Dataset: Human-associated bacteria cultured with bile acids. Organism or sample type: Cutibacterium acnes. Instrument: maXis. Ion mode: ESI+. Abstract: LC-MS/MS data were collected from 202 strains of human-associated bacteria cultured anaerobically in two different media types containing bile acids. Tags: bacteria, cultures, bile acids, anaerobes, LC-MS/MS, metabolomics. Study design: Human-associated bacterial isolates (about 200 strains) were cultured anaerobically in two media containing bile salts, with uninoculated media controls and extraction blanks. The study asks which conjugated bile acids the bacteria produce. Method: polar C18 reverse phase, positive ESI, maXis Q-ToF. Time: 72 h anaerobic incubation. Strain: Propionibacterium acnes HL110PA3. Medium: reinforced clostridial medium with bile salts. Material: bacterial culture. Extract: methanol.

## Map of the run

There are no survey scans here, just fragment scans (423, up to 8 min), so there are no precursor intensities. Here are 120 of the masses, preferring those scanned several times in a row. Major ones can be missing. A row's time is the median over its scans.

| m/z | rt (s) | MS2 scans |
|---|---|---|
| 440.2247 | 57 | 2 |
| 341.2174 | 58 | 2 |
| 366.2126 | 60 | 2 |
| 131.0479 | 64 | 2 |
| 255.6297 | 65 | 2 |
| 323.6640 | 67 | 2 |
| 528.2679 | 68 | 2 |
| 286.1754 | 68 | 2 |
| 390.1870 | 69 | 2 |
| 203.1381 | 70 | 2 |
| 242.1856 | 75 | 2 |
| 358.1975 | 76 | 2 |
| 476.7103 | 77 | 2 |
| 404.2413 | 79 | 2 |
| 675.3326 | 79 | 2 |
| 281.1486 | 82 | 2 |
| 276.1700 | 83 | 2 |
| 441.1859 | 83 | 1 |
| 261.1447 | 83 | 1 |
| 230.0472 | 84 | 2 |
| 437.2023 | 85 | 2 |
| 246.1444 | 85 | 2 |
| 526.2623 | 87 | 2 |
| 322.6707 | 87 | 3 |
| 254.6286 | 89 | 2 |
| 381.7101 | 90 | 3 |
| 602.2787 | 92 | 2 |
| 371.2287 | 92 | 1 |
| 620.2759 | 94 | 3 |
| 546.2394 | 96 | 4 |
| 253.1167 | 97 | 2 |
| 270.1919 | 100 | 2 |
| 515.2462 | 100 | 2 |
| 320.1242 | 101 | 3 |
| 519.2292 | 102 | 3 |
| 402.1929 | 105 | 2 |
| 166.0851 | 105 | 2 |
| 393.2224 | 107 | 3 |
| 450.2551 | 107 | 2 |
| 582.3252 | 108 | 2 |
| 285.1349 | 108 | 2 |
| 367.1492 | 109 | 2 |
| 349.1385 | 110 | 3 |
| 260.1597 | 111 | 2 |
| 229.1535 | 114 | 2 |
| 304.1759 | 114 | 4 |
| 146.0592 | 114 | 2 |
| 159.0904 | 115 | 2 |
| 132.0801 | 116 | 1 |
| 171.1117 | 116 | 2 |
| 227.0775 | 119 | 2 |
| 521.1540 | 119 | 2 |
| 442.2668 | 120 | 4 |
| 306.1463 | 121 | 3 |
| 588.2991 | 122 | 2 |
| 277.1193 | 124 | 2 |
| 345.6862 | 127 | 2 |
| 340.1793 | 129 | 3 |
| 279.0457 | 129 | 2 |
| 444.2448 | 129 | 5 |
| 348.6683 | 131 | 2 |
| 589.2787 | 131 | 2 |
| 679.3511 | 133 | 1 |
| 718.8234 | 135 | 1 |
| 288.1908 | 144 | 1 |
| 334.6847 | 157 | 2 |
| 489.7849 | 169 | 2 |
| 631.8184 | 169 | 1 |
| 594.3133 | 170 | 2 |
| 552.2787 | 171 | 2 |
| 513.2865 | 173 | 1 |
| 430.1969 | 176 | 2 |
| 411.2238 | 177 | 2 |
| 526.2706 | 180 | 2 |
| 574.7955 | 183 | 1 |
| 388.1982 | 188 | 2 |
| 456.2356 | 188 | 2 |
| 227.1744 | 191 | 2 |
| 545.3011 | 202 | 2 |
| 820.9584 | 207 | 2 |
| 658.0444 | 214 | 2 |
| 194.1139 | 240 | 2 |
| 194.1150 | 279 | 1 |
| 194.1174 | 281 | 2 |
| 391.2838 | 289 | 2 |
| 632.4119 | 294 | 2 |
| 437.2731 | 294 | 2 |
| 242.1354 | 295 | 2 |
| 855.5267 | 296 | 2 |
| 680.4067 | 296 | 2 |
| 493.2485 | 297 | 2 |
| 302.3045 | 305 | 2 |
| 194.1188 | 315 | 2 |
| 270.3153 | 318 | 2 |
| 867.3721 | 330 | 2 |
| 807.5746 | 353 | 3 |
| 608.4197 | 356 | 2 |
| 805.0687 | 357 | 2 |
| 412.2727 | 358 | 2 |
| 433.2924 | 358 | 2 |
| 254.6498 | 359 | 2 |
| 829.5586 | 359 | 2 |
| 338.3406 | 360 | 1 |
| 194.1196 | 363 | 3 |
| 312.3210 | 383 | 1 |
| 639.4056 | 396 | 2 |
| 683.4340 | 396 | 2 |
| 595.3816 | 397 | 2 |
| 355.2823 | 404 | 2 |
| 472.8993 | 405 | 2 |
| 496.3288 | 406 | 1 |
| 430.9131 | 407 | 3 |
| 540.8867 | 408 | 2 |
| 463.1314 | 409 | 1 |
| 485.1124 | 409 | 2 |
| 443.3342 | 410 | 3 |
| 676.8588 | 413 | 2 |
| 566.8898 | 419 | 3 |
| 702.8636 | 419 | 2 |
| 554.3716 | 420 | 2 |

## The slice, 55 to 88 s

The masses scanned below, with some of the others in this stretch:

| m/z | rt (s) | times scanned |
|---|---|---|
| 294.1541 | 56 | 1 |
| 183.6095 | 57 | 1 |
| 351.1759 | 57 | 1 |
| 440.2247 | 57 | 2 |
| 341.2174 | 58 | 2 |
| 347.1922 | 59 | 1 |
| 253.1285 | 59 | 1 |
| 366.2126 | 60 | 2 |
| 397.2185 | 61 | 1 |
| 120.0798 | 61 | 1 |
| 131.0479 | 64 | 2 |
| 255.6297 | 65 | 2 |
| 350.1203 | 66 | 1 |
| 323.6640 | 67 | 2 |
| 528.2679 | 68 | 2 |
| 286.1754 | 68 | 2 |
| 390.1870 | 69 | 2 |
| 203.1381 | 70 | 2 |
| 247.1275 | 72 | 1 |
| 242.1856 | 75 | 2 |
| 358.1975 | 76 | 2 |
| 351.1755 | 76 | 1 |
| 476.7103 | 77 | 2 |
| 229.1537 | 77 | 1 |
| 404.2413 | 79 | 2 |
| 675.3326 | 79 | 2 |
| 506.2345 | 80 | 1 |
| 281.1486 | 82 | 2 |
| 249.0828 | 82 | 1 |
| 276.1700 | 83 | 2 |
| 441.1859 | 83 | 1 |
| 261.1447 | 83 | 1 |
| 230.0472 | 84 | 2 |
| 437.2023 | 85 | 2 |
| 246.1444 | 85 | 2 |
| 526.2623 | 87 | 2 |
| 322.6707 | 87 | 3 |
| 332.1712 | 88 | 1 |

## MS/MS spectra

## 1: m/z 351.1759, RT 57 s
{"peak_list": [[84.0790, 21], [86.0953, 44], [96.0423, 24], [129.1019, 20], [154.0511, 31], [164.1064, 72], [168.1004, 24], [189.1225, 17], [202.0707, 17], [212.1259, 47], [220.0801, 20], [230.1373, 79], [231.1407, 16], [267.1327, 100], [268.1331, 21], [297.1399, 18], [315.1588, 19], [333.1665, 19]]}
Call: Neutral losses: H2O to 333.1665, C6H10O5 to 189.1225. Composition C14H27N2O8+; not identified further. This scan alone may not settle the call.

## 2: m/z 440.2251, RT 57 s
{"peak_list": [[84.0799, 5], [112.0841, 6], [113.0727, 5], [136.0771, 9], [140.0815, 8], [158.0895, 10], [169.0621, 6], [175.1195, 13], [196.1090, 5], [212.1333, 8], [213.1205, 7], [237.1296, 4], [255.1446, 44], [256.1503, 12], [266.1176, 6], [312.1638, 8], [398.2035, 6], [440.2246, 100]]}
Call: Ion C18H30N7O6+, likely [M+H]+ of C18H29N7O6; structure open. Class: Polypeptides. This scan alone may not settle the call.
Structure candidates for C18H29N7O6 [M+H]+, most likely first:
N=C(N)NCCCC(NC(=O)C1CCCN1C(=O)CNC(=O)C1CCC(=O)N1)C(=O)O (in silico) (0.13)
other (0.87)

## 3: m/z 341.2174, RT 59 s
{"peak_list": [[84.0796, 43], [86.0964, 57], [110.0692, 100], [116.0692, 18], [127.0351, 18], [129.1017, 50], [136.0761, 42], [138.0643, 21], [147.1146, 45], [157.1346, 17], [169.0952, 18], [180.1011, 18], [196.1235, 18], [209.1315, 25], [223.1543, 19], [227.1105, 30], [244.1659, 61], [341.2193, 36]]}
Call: Ion C16H29N4O4+, likely [M+H]+ of C16H28N4O4; structure open. This scan alone may not settle the call.

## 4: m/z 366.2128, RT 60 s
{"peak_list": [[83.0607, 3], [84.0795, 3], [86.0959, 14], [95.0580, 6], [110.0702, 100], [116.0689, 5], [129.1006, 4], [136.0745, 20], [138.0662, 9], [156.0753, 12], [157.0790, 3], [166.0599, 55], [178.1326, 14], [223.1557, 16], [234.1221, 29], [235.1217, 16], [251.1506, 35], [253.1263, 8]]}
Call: Composition C17H28N5O4+; not identified further. This scan alone may not settle the call.

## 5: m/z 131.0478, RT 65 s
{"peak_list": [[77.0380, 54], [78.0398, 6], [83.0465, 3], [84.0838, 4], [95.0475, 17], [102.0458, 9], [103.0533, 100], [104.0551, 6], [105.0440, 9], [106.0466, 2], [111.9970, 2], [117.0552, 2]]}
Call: Neutral losses: CO to 103.0533. By mass alone: 103.0533 C8H7+, 77.0380 C6H5+.

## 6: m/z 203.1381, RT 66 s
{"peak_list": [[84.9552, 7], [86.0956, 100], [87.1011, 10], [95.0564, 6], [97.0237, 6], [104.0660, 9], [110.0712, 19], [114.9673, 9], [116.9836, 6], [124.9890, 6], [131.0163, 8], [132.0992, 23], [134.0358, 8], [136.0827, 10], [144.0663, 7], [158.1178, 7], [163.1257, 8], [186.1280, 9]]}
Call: Tentative composition C9H19N2O3+. Class: Carboxylic acids and derivatives.
Structure candidates for C9H18N2O3 [M+H]+, most likely first:
Ala-Ile, CCC(C)C(NC(=O)C(C)N)C(=O)O (0.10)
Leu-ala, CC(C)CC(N)C(=O)NC(C)C(=O)O (0.04)
other (0.86)

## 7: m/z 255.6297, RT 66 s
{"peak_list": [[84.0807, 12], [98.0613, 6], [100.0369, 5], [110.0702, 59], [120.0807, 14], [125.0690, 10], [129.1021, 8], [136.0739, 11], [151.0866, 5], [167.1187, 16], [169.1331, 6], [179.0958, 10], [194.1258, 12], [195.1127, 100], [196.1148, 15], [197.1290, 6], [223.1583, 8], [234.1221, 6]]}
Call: Unknown.

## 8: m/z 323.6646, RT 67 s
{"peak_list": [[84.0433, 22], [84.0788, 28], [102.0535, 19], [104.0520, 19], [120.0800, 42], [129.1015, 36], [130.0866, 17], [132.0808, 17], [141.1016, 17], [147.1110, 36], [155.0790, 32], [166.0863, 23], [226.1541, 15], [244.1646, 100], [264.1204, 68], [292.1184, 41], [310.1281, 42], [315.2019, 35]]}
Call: No annotation.

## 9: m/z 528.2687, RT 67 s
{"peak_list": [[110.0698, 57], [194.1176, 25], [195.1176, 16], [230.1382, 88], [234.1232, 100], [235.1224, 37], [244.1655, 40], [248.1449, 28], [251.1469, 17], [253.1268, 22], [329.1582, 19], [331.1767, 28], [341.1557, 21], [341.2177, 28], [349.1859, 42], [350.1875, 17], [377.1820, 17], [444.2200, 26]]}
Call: Ion C23H38N5O9+, likely [M+H]+ of C23H37N5O9; structure open.
Structure candidates for C23H37N5O9 [M+H]+, most likely first:
CC(C)CC(NCC(=O)C(O)C(O)C(O)CO)C(=O)NC(Cc1cnc[nH]1)C(=O)N1CCCC1C(=O)O (in silico) (0.17)
CCC(C)C(NCC(=O)C(O)C(O)C(O)CO)C(=O)NC(Cc1cnc[nH]1)C(=O)N1CCCC1C(=O)O (in silico) (0.03)
other (0.80)

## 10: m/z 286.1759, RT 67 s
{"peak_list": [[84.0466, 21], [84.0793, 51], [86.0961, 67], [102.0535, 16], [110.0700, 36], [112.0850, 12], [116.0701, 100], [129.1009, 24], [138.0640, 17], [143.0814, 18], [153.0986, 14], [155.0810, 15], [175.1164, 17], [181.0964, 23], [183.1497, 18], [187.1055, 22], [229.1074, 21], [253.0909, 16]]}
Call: Ion C13H24N3O4+, likely [M+H]+ of C13H23N3O4; structure open.

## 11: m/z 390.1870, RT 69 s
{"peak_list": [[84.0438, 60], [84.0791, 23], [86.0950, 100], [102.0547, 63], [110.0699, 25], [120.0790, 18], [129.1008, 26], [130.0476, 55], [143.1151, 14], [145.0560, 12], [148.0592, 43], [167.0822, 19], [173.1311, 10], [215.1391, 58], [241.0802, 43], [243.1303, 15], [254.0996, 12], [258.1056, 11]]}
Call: Tentative composition C16H28N3O8+.

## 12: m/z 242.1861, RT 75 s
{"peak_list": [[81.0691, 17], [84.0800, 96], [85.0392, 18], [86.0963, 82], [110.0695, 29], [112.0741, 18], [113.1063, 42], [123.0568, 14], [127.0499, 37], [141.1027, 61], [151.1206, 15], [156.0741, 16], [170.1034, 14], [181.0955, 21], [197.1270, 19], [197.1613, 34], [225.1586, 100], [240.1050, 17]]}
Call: Neutral losses: NH3 to 225.1586, C2H7N to 197.1270. Tentative composition C12H24N3O2+.
Structure candidates, most likely first:
3-(4-aminobutyl)-6-(2-methylpropyl)piperazine-2,5-dione, CC(C)CC1NC(=O)C(CCCCN)NC1=O as [M+H]+ (0.15)
H-Lys-Leu-OH, CC(C)CC(NC(=O)C(N)CCCCN)C(=O)O as [M+H-H2O]+ (0.04)
3-(4-aminobutyl)-6-[(2S)-butan-2-yl]piperazine-2,5-dione, CCC(C)C1NC(=O)C(CCCCN)NC1=O as [M+H]+ (in silico) (0.03)
other (0.78)

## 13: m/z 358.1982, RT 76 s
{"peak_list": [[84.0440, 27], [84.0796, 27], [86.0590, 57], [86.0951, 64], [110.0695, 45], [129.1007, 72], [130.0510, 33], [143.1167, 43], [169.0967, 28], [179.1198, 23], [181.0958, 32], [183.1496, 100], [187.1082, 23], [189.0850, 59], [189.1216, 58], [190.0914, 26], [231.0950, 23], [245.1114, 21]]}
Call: Tentative composition C16H28N3O6+. This scan alone may not settle the call.

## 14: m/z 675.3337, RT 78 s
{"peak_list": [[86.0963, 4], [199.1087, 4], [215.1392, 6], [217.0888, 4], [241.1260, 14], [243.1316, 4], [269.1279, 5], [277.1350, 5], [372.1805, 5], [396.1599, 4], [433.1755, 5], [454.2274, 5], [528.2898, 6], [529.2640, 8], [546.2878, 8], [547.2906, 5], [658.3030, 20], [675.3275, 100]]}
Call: Ion C27H47N8O12+, likely [M+H]+ of C27H46N8O12; structure open. This scan alone may not settle the call.
Structure candidates for C27H46N8O12 [M+H]+, most likely first:
CC(C)CC(NC(=O)C(CCC(=O)O)NC(=O)C(N)CCCN=C(N)N)C(=O)NC(CCC(=O)O)C(=O)NC(CCC(=O)O)C(=O)O (0.12)
CCC(C)C(NC(=O)C(CCC(=O)O)NC(=O)C(N)CCCNC(=N)N)C(=O)NC(CCC(=O)O)C(=O)NC(CCC(=O)O)C(=O)O (in silico) (0.03)
other (0.85)

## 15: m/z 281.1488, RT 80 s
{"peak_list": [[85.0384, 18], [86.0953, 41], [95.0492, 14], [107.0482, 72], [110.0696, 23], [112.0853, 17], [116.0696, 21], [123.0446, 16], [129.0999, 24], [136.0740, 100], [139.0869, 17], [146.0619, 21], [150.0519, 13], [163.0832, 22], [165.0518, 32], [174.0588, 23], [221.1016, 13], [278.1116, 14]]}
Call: Composition C14H21N2O4+; not identified further. This scan alone may not settle the call.

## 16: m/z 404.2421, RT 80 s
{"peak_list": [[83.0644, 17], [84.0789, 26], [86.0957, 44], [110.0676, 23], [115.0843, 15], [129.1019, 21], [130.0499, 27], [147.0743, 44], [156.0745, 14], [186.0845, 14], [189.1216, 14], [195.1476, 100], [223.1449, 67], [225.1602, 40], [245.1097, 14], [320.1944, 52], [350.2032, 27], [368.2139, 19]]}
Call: By mass alone: 130.0499 C5H8NO3+, 86.0957 C5H12N+. Possible markers: 86.0957 (leucine or isoleucine immonium).

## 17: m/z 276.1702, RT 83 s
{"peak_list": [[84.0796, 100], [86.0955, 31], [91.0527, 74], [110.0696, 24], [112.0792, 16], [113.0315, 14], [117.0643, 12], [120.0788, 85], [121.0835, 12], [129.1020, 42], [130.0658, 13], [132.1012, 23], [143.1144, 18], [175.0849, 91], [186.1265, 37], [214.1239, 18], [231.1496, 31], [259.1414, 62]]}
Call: Neutral losses: CH3NO to 231.1496. Composition C15H22N3O2+; not identified further. This scan alone may not settle the call.

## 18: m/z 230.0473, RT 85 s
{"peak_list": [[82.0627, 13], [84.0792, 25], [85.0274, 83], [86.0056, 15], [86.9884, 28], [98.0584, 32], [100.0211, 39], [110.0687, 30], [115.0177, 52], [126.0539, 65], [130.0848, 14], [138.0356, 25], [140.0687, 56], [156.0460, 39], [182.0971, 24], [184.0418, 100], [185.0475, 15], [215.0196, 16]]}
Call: Neutral losses: CH2O2 to 184.0418, C2H2O3 to 156.0460. Composition C9H12NO4S+; not identified further. This scan alone may not settle the call.

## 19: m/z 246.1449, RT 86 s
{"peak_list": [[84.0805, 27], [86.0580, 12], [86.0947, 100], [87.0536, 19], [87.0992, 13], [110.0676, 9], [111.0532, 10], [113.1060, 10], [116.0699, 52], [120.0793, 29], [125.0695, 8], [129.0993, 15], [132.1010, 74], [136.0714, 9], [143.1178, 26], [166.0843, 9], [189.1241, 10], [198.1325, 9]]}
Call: Ion C10H20N3O4+, likely [M+H]+ of C10H19N3O4; structure open.

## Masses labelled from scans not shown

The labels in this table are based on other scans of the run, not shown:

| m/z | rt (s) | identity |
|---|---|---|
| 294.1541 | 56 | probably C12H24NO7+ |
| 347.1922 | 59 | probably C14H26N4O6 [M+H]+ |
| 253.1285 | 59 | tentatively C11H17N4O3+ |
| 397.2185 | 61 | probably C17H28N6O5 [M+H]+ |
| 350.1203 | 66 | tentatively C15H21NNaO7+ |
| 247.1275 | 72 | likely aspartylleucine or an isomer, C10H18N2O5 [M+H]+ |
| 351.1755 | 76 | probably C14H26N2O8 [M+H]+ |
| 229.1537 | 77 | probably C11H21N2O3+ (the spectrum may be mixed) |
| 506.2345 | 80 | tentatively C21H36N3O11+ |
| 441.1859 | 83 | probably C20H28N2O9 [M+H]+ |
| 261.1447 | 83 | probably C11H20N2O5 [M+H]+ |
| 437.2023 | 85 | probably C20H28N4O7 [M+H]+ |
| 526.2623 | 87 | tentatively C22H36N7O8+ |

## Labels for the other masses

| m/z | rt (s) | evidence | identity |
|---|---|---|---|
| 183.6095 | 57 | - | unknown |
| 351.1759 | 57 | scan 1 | probably C14H27N2O8+ |
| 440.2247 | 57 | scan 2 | probably C18H29N7O6 [M+H]+ |
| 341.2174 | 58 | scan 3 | probably C16H28N4O4 [M+H]+ |
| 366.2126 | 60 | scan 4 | probably C17H28N5O4+ |
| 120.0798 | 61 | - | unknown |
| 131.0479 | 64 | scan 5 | unknown |
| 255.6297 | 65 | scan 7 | unknown |
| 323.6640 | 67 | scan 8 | unknown |
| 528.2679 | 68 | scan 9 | probably C23H37N5O9 [M+H]+ |
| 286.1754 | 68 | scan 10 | probably C13H23N3O4 [M+H]+ |
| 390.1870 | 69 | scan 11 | tentatively C16H28N3O8+ |
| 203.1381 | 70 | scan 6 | tentatively C9H19N2O3+ |
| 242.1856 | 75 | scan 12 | tentatively C12H24N3O2+ |
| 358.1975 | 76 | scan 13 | tentatively C16H28N3O6+ |
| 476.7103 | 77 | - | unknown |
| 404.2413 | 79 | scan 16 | unknown |
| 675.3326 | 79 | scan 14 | probably C27H46N8O12 [M+H]+ |
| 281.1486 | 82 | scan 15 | probably C14H21N2O4+ |
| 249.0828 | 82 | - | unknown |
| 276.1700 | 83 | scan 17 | probably C15H22N3O2+ |
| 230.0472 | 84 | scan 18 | probably C9H12NO4S+ |
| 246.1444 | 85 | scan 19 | probably C10H19N3O4 [M+H]+ |
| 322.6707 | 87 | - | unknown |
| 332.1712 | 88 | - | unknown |